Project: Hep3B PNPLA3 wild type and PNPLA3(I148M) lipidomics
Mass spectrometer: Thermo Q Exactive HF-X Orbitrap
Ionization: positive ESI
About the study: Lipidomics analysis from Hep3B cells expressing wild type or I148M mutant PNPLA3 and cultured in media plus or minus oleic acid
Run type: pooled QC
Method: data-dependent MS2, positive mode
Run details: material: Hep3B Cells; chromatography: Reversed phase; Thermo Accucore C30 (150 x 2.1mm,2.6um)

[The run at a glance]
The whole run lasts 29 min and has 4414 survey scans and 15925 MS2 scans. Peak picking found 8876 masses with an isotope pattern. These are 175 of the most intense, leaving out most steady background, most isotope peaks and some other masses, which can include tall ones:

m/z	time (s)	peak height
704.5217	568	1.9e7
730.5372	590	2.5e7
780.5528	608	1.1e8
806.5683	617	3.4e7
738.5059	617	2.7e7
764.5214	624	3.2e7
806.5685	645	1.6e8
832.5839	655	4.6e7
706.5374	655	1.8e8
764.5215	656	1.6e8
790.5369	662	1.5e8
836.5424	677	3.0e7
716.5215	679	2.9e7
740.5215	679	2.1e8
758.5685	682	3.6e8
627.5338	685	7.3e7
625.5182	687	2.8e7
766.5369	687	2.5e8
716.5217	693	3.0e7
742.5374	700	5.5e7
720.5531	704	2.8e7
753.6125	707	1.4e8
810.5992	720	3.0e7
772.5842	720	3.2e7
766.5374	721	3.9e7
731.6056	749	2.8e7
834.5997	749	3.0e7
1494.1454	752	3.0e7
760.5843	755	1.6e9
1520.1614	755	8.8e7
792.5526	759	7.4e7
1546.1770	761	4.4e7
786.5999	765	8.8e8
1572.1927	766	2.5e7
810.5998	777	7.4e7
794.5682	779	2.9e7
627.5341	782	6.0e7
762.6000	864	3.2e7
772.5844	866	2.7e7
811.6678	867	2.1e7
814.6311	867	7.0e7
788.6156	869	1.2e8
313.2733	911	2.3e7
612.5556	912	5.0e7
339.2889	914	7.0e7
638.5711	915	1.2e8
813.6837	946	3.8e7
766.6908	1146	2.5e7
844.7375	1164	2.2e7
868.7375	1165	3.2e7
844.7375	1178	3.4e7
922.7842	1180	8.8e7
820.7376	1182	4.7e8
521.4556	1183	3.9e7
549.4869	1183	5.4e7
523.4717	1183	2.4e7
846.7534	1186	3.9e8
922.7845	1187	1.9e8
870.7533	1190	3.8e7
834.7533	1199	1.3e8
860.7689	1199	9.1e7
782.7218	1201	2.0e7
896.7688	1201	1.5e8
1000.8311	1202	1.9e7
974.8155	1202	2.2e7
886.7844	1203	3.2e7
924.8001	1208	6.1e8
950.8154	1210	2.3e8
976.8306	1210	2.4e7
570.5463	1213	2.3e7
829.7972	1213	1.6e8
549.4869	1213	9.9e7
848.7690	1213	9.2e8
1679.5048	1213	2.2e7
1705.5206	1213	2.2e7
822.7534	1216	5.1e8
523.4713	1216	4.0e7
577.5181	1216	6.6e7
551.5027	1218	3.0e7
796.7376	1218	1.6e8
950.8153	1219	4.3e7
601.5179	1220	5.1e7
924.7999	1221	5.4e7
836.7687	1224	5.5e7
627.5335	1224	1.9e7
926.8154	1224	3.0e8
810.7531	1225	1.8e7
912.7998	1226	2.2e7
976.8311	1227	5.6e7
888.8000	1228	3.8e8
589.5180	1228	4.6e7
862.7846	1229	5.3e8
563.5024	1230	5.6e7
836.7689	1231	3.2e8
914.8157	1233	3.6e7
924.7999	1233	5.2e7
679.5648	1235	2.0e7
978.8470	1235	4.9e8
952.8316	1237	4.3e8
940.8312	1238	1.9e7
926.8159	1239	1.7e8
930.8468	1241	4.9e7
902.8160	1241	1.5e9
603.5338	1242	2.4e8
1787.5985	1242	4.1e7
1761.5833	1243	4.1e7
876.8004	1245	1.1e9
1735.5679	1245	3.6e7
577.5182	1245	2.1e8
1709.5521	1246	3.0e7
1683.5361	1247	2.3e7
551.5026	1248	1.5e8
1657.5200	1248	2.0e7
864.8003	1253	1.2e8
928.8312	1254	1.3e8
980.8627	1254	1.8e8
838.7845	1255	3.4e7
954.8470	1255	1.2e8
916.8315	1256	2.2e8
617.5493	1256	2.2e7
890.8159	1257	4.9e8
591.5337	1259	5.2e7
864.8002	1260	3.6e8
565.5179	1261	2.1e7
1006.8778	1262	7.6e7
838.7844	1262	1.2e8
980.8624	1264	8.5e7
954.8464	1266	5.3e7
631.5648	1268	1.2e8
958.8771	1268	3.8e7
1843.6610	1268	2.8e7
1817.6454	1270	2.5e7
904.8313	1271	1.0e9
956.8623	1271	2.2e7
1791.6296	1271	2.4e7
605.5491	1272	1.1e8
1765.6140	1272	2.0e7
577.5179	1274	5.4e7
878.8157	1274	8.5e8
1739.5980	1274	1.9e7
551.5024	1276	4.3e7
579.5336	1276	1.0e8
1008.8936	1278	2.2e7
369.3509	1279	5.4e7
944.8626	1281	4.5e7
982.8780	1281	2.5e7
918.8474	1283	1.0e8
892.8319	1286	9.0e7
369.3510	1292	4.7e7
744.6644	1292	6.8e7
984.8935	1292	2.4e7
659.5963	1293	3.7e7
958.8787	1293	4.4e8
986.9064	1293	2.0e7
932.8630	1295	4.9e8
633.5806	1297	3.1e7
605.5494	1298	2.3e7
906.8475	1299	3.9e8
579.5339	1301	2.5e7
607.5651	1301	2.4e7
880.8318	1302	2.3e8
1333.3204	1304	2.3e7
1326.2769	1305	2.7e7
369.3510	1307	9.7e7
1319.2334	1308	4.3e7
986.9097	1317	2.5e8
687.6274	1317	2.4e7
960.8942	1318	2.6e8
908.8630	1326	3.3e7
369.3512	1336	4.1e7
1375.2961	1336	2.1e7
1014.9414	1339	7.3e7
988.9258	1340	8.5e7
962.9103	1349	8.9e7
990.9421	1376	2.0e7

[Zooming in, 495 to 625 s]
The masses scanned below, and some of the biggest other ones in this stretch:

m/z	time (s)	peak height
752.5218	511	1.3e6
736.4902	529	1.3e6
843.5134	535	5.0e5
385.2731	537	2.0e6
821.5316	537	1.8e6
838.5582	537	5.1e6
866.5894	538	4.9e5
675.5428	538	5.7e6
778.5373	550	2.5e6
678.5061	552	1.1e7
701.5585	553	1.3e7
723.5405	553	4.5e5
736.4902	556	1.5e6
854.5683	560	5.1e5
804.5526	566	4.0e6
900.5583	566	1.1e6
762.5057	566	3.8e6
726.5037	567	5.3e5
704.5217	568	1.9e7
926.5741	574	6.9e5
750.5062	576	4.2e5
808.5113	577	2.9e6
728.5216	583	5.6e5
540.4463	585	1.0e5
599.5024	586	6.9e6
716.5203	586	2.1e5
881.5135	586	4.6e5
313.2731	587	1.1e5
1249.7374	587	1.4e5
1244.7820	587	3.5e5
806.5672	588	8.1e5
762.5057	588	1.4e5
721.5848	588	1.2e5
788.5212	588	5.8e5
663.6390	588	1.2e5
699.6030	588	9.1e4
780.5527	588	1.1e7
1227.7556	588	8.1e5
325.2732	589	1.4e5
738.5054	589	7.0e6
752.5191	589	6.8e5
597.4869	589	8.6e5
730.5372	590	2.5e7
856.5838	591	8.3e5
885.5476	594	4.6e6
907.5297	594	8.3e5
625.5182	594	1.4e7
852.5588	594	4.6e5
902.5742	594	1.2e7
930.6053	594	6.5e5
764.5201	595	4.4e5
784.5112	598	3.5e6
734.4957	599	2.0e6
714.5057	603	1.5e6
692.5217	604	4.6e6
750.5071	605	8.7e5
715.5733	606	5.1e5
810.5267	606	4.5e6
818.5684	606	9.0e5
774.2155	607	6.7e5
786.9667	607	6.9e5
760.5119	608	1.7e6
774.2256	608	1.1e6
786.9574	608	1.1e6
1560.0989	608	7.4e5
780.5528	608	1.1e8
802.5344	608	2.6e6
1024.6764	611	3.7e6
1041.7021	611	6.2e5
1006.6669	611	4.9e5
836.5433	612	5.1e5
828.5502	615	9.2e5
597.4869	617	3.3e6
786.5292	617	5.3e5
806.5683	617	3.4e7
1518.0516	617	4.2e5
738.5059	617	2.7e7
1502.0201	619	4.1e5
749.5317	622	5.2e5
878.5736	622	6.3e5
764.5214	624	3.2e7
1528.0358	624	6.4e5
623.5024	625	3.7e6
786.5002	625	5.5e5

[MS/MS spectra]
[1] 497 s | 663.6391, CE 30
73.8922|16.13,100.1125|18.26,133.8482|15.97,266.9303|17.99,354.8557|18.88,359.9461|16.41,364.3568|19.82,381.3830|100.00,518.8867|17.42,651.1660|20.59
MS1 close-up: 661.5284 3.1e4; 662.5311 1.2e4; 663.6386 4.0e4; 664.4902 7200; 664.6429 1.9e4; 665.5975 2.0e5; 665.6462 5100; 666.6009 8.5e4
Tentative composition C42H83N2O3+. Another ion of the same compound would help confirm this. Some main peaks are unassigned, so the spectrum may be mixed.

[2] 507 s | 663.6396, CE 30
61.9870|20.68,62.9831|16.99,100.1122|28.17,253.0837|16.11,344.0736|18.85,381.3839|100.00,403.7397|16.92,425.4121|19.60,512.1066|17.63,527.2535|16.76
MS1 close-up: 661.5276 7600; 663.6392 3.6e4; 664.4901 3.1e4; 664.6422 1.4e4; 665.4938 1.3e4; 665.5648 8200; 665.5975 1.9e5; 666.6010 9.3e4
Tentative composition C42H83N2O3+. Another ion of the same compound would help confirm this. Estimated probability 0.74.
Peak assignments:
- 425.4121 C26H53N2O2+
- 381.3839 C24H49N2O+
- 100.1122 C6H14N+

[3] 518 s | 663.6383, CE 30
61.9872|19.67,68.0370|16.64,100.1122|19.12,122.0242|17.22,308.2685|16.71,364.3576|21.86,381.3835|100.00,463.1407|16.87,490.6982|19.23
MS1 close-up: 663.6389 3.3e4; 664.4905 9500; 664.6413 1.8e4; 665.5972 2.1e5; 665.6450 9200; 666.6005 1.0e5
Tentative composition C42H83N2O3+. Another ion of the same compound would help confirm this.

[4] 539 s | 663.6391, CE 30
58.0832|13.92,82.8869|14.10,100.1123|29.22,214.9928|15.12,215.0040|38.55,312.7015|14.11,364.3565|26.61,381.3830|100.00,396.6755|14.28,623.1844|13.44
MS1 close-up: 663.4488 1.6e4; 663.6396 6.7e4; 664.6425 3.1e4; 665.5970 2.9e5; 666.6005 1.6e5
Tentative composition C42H83N2O3+. Another ion of the same compound would help confirm this. Some main peaks are unassigned, so the spectrum may be mixed.

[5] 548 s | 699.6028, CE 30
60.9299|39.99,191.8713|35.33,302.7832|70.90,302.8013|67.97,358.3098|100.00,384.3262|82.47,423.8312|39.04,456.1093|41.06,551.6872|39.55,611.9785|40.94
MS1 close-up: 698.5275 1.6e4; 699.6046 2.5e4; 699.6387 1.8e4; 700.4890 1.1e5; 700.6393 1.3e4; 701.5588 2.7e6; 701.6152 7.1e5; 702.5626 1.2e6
Reads as inorganic or metal-containing ion. Estimated probability 0.65.

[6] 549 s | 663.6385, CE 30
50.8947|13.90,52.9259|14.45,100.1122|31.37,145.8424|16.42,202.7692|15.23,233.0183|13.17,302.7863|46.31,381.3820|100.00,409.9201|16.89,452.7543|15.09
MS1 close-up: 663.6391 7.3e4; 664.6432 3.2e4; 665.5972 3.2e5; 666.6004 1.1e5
Reads as inorganic or metal-containing ion. Estimated probability 0.65.

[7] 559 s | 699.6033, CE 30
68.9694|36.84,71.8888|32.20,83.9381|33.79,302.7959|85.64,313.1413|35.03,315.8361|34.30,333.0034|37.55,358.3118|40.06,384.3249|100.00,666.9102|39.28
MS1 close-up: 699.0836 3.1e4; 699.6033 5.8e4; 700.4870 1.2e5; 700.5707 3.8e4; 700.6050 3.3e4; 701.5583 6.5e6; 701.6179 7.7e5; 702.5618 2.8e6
Reads as inorganic or metal-containing ion. Estimated probability 0.65.

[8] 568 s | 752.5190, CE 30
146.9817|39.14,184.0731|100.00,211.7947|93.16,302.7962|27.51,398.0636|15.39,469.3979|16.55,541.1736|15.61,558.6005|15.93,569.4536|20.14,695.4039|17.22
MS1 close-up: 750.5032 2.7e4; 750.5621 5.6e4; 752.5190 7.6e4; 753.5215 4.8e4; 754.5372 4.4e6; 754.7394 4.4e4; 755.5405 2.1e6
Tentative composition C40H76NNaO8P+. This scan alone may not settle the call. Some main peaks are unassigned, so the spectrum may be mixed.

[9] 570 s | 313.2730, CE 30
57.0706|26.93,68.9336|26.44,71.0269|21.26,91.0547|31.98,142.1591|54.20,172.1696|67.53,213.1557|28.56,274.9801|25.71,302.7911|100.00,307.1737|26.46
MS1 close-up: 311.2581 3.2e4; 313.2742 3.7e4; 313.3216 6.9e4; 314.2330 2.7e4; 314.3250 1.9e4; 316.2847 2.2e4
Ion formula C19H37O3+; adduct and structure open. Possibly formed in the source. Some main peaks are unassigned, so the spectrum may be mixed. The spectrum may be mixed.

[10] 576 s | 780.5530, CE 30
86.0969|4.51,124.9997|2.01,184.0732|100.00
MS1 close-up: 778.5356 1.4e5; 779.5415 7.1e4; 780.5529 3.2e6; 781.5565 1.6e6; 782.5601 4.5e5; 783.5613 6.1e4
Ion C44H79NO8P+, likely [M+H]+ of C44H78NO8P; structure open. Estimated probability 1.00.
Peak assignments:
- 184.0732 C5H15NO4P+
- 86.0969 C5H12N+

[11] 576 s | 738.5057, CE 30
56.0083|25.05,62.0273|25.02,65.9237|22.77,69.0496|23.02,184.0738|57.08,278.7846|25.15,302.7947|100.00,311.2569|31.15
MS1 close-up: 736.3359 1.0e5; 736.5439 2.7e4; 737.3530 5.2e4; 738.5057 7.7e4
Tentative composition C41H73NO8P+. Some main peaks are unassigned, so the spectrum may be mixed.

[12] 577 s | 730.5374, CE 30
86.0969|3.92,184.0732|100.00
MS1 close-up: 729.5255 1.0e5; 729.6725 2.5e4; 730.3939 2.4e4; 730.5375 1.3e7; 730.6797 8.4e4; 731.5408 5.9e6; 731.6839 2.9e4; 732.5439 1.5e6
Ion formula C40H77NO8P+; adduct and structure open. Estimated probability 1.00. Likely class: Glycerophospholipids.
Peak assignments:
- 184.0732 C5H15NO4P+

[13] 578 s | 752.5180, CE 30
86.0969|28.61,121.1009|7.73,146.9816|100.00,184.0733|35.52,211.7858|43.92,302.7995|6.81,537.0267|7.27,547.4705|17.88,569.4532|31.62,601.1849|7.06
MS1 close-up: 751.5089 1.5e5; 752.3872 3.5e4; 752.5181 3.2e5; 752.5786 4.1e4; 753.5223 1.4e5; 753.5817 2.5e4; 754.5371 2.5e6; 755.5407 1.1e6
Ion C40H76NNaO8P+, likely [M+Na]+ of C40H76NO8P; structure open. Estimated probability 0.74. Likely class: Glycerophospholipids.
Peak assignments:
- 547.4705 C33H64NaO4+
- 146.9816 C2H5NaO4P+
- 121.1009 C9H13+
- 86.0969 C5H12N+

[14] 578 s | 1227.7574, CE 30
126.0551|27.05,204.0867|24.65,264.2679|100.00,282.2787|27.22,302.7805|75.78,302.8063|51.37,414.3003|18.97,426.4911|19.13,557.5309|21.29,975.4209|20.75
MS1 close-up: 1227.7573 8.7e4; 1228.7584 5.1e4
Ion formula C60H111N2O23+; adduct and structure open. This scan alone may not settle the call.

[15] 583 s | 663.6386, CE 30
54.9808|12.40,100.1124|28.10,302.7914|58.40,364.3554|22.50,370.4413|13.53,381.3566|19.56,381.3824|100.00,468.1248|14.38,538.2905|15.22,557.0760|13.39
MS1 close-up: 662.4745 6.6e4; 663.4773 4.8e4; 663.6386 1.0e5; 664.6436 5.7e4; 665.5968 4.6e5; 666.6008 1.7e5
Ion formula C42H83N2O3+; adduct and structure open. Another ion of the same compound would help confirm this.

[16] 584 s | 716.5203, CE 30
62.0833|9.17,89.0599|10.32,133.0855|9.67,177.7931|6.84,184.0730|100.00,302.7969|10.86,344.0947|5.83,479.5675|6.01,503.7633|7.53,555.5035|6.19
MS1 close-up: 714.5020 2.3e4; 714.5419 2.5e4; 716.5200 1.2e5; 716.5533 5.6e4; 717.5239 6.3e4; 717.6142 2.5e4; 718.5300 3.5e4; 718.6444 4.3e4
Formula only (level 4): ion C39H75NO8P+; adduct uncertain.
Peak assignments:
- 184.0730 C5H15NO4P+

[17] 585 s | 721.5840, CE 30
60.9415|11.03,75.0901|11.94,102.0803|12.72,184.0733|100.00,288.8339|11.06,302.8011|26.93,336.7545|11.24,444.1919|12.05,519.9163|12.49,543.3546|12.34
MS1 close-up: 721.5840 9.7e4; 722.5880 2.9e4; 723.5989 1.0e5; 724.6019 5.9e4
Tentative composition C39H82N2O7P+. Some main peaks are unassigned, so the spectrum may be mixed.

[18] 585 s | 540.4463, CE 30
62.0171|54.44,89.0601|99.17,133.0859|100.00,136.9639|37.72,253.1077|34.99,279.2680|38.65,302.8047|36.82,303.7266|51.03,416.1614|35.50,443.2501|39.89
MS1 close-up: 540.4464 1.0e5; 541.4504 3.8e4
Tentative composition C28H62NO8+.

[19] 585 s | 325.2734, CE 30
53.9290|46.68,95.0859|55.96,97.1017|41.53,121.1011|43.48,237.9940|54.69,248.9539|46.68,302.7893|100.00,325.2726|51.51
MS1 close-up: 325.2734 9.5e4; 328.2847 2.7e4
Tentative composition C20H37O3+. This spectrum alone may not be enough to confirm it. Some main peaks are unassigned, so the spectrum may be mixed.

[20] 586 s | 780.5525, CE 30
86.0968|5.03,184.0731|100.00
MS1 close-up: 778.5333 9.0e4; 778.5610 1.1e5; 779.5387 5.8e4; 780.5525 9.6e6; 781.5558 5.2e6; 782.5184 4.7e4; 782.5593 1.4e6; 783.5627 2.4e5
Ion C44H79NO8P+, likely [M+H]+ of C44H78NO8P; structure open. Estimated probability 1.00. Likely class: Glycerophospholipids.
Peak assignments:
- 184.0731 C5H15NO4P+
- 86.0968 C5H12N+

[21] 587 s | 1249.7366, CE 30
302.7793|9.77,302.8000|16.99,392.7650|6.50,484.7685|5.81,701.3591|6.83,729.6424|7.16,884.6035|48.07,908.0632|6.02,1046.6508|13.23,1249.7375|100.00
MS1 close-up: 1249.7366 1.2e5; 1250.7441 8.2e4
Ion formula C60H110N2NaO23+; adduct and structure open. Another ion of the same compound would help confirm this.

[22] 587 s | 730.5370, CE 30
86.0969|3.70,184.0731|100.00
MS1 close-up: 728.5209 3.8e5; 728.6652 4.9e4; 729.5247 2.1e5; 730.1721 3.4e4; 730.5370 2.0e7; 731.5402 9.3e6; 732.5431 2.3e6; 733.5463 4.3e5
Appears at about the same time as scan 13, and together they fit one molecule, C40H76NO8P, as [M+Na]+ there and [M+H]+ here. So this ion is probably C40H77NO8P+.
Peak assignments:
- 184.0731 C5H15NO4P+

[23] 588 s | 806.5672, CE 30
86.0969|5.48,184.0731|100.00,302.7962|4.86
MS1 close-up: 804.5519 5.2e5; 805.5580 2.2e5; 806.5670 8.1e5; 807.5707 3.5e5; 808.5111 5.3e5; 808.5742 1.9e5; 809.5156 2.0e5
phosphatidylcholine; PC 38:6; C46H80NO8P; [M+H]+.
Peak assignments:
- 184.0731 C5H15NO4P+
- 86.0969 C5H12N+

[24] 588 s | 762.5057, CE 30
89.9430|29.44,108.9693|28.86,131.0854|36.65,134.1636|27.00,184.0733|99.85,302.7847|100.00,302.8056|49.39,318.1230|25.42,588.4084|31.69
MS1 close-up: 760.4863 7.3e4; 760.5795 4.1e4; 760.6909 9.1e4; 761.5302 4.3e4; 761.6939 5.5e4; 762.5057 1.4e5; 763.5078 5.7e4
Tentative composition C43H73NO8P+. Some main peaks are unassigned, so the spectrum may be mixed.

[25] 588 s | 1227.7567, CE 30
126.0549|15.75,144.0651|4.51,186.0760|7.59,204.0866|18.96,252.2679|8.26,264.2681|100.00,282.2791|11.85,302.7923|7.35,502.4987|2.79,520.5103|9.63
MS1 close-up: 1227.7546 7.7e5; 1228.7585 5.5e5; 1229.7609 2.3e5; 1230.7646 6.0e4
Elutes with scan 21, and the two masses fit one molecule, C60H110N2O23, as [M+Na]+ there and [M+H]+ here. So this ion is probably C60H111N2O23+.

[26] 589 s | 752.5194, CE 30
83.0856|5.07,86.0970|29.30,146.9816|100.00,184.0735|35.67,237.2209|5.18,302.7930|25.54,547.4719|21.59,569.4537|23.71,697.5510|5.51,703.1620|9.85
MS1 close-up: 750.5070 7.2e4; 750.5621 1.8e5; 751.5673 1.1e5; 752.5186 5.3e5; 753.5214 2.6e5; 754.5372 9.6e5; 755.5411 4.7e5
Ion C40H76NNaO8P+, likely [M+Na]+ of C40H76NO8P; structure open. Estimated probability 0.84. Likely class: Glycerophospholipids.
Peak assignments:
- 237.2209 C16H29O+
- 146.9816 C2H5NaO4P+
- 86.0970 C5H12N+
- 83.0856 C6H11+

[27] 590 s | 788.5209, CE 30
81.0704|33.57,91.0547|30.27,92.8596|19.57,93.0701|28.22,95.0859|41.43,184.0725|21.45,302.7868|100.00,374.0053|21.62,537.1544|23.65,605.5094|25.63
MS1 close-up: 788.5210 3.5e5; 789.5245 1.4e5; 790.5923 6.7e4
Formula: undetermined. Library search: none.

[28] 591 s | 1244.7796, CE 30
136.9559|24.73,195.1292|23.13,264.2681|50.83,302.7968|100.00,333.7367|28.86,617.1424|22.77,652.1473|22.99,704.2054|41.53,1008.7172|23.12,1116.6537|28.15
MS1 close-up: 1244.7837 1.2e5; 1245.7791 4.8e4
Comes out with scan 21, and together they fit one molecule, C60H110N2O23, as [M+Na]+ there and [M+NH4]+ here. That would make the ion C60H114N3O23+.

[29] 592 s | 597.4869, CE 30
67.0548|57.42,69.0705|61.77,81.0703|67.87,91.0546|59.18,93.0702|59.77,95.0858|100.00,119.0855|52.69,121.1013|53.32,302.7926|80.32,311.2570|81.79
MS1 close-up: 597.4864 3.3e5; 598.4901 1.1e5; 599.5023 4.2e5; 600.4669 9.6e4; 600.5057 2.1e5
Formula: undetermined. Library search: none.

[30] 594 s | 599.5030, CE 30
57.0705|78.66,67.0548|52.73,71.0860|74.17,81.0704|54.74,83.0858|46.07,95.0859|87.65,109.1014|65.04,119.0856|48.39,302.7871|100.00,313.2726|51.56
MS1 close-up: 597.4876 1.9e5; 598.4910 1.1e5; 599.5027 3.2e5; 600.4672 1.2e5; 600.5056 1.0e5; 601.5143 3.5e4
Tentative composition C39H67O4+. Estimated probability 0.55.
Peak assignments:
- 119.0856 C9H11+
- 109.1014 C8H13+
- 95.0859 C7H11+
- 83.0858 C6H11+
- 81.0704 C6H9+
- 71.0860 C5H11+
- 67.0548 C5H7+
- 57.0705 C4H9+

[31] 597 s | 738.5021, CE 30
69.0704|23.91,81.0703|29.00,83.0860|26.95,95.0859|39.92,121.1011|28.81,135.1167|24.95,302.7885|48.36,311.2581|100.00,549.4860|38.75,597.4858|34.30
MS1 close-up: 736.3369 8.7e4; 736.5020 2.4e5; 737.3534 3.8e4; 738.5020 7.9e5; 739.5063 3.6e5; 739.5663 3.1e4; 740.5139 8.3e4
Precursor loses C2H8NO4P to 597.4858. Formula: undetermined. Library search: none.

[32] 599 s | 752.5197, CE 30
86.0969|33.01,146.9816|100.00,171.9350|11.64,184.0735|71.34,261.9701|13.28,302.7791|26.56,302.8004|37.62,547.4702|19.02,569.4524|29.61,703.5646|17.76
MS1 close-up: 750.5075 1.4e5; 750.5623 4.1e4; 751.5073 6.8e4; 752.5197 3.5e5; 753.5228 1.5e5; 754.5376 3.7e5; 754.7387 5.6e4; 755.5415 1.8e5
Ion C40H76NNaO8P+, likely [M+Na]+ of C40H76NO8P; structure open. Estimated probability 0.83. Likely class: Glycerophospholipids. This scan alone may not settle the call.
Peak assignments:
- 547.4702 C33H64NaO4+
- 146.9816 C2H5NaO4P+
- 86.0969 C5H12N+

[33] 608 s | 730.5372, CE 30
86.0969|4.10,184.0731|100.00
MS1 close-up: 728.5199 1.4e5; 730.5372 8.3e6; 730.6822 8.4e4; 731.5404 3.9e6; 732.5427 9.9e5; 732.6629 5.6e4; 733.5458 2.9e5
This mass peaks at the same time as that of scan 13, and together they fit one molecule, C40H76NO8P, as [M+Na]+ there and [M+H]+ here. That would make the ion C40H77NO8P+.
Peak assignments:
- 184.0731 C5H15NO4P+
- 86.0969 C5H12N+

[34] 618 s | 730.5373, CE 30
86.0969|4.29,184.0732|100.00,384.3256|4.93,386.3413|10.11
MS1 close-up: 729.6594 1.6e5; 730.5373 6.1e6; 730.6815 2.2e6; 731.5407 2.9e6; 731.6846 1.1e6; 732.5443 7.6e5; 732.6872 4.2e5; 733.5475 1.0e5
This mass peaks at the same time as that of scan 13, and together they fit one molecule, C40H76NO8P, as [M+Na]+ there and [M+H]+ here. Level 3: PC 32:2 | C40H76NO8P | [M+H]+.
Peak assignments:
- 184.0732 C5H15NO4P+
- 86.0969 C5H12N+

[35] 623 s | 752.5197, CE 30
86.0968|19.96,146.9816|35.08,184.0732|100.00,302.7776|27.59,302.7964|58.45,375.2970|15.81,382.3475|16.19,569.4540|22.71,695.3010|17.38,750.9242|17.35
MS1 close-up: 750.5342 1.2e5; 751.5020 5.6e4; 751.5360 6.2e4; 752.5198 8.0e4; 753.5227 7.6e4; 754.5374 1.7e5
Elutes with scan 34, and the two masses fit one molecule, C40H76NO8P, as [M+H]+ there and [M+Na]+ here. From this scan alone: Formula: undetermined. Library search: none.

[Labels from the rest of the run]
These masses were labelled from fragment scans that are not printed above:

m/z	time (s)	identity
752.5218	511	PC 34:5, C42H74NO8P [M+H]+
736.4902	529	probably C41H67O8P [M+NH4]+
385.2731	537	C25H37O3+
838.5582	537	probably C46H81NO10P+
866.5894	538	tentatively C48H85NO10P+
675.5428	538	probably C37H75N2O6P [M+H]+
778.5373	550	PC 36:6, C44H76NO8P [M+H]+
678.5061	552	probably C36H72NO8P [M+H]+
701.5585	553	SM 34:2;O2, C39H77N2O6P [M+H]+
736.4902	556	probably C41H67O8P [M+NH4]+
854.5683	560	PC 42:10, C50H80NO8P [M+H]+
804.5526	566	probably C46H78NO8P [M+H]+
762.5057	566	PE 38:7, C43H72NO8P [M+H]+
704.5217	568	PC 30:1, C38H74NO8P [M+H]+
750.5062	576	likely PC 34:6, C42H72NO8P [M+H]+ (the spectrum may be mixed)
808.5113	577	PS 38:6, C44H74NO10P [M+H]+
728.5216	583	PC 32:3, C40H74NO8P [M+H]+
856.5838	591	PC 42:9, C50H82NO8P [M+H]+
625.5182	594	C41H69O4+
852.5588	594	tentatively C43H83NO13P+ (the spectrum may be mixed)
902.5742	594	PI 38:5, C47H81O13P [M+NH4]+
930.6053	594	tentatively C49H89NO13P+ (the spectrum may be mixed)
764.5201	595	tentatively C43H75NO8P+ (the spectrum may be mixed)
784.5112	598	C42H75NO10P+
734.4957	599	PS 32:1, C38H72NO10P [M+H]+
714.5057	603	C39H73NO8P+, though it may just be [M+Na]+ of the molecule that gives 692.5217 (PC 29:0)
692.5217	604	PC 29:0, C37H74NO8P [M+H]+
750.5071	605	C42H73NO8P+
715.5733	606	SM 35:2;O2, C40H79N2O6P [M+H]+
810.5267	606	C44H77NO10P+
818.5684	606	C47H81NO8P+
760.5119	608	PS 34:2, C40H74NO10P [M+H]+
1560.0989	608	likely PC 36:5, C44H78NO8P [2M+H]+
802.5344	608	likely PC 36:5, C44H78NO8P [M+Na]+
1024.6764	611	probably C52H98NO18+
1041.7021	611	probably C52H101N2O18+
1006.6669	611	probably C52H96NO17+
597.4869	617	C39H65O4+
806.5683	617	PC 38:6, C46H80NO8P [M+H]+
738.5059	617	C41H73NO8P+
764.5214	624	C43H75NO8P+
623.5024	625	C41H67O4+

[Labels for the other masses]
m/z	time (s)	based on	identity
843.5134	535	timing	probably [M+Na]+ of the molecule that gives 838.5582 (C46H77O10P)
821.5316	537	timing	probably [M+H]+ of the molecule that gives 838.5582 (C46H77O10P)
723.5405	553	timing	probably [M+Na]+ of the molecule that gives 701.5585 (SM 34:2;O2)
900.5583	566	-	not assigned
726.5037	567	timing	probably [M+Na]+ of the molecule that gives 704.5217 (PC 30:1)
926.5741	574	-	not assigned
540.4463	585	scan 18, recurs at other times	tentatively C28H62NO8+ (perhaps background, or a peak's tail)
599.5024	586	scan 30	tentatively C39H67O4+
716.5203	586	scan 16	C39H75NO8P+
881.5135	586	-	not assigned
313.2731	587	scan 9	probably C19H37O3+ (the spectrum may be mixed)
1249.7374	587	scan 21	probably C60H110N2NaO23+, which with 1227.7556 and 1244.7820 fits [M+Na]+ of C60H110N2O23
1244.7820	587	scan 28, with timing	probably [M+NH4]+ of the molecule that gives 1249.7374 (C60H110N2O23)
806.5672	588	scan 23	PC 38:6, C46H80NO8P [M+H]+
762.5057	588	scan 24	tentatively C43H73NO8P+ (the spectrum may be mixed)
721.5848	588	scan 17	tentatively C39H82N2O7P+ (the spectrum may be mixed)
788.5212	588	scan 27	not assigned
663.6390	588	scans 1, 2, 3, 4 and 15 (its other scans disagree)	tentatively C42H83N2O3+ (the spectrum may be mixed)
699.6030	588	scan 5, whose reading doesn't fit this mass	not assigned
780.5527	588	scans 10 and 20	probably C44H78NO8P [M+H]+
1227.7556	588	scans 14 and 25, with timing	probably [M+H]+ of the molecule that gives 1249.7374 (C60H110N2O23)
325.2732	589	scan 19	tentatively C20H37O3+ (the spectrum may be mixed)
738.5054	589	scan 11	tentatively C41H73NO8P+ (the spectrum may be mixed)
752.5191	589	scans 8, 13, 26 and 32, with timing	probably [M+Na]+ of the molecule that gives 730.5372 (PC 32:2)
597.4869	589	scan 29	not assigned
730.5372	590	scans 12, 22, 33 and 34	PC 32:2, C40H76NO8P [M+H]+
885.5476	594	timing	probably [M+H]+ of the molecule that gives 902.5742 (PI 38:5)
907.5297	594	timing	probably [M+Na]+ of the molecule that gives 902.5742 (PI 38:5)
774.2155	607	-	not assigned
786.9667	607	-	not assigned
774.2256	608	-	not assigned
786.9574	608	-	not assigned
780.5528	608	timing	probably [M+H]+ of the molecule that gives 802.5344 (likely PC 36:5)
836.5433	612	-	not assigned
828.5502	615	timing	probably [M+Na]+ of the molecule that gives 806.5683 (PC 38:6)
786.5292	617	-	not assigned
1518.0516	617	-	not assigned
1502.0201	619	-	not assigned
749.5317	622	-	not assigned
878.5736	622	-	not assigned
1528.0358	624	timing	probably [2M+H]+ of the molecule that gives 764.5214 (C43H74NO8P)
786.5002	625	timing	probably [M+Na]+ of the molecule that gives 764.5214 (C43H74NO8P)

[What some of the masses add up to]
- At 537 s, 3 masses probably come from one molecule, C46H77O10P: 838.5582 [M+NH4]+, 821.5316 [M+H]+ and 843.5134 [M+Na]+.
- At 553 s, 2 masses probably come from one molecule, SM 34:2;O2 (C39H77N2O6P): 701.5585 [M+H]+ and 723.5405 [M+Na]+.
- At 568 s, 2 masses probably come from one molecule, PC 30:1 (C38H74NO8P): 704.5217 [M+H]+ and 726.5037 [M+Na]+.
- At 587 s, 3 masses probably come from one molecule, C60H110N2O23: 1249.7374 [M+Na]+, 1227.7556 [M+H]+ and 1244.7820 [M+NH4]+.
- At 590 s, 2 masses probably come from one molecule, PC 32:2 (C40H76NO8P): 730.5372 [M+H]+ and 752.5191 [M+Na]+.
- At 594 s, 3 masses probably come from one molecule, PI 38:5 (C47H81O13P): 902.5742 [M+NH4]+, 885.5476 [M+H]+ and 907.5297 [M+Na]+.
- At 608 s, 2 masses probably come from one molecule, likely PC 36:5 (C44H78NO8P): 802.5344 [M+Na]+ and 780.5528 [M+H]+.
- At 617 s, 2 masses probably come from one molecule, PC 38:6 (C46H80NO8P): 806.5683 [M+H]+ and 828.5502 [M+Na]+.
- At 624 s, 3 masses probably come from one molecule, C43H74NO8P: 764.5214 [M+H]+, 786.5002 [M+Na]+ and 1528.0358 [2M+H]+.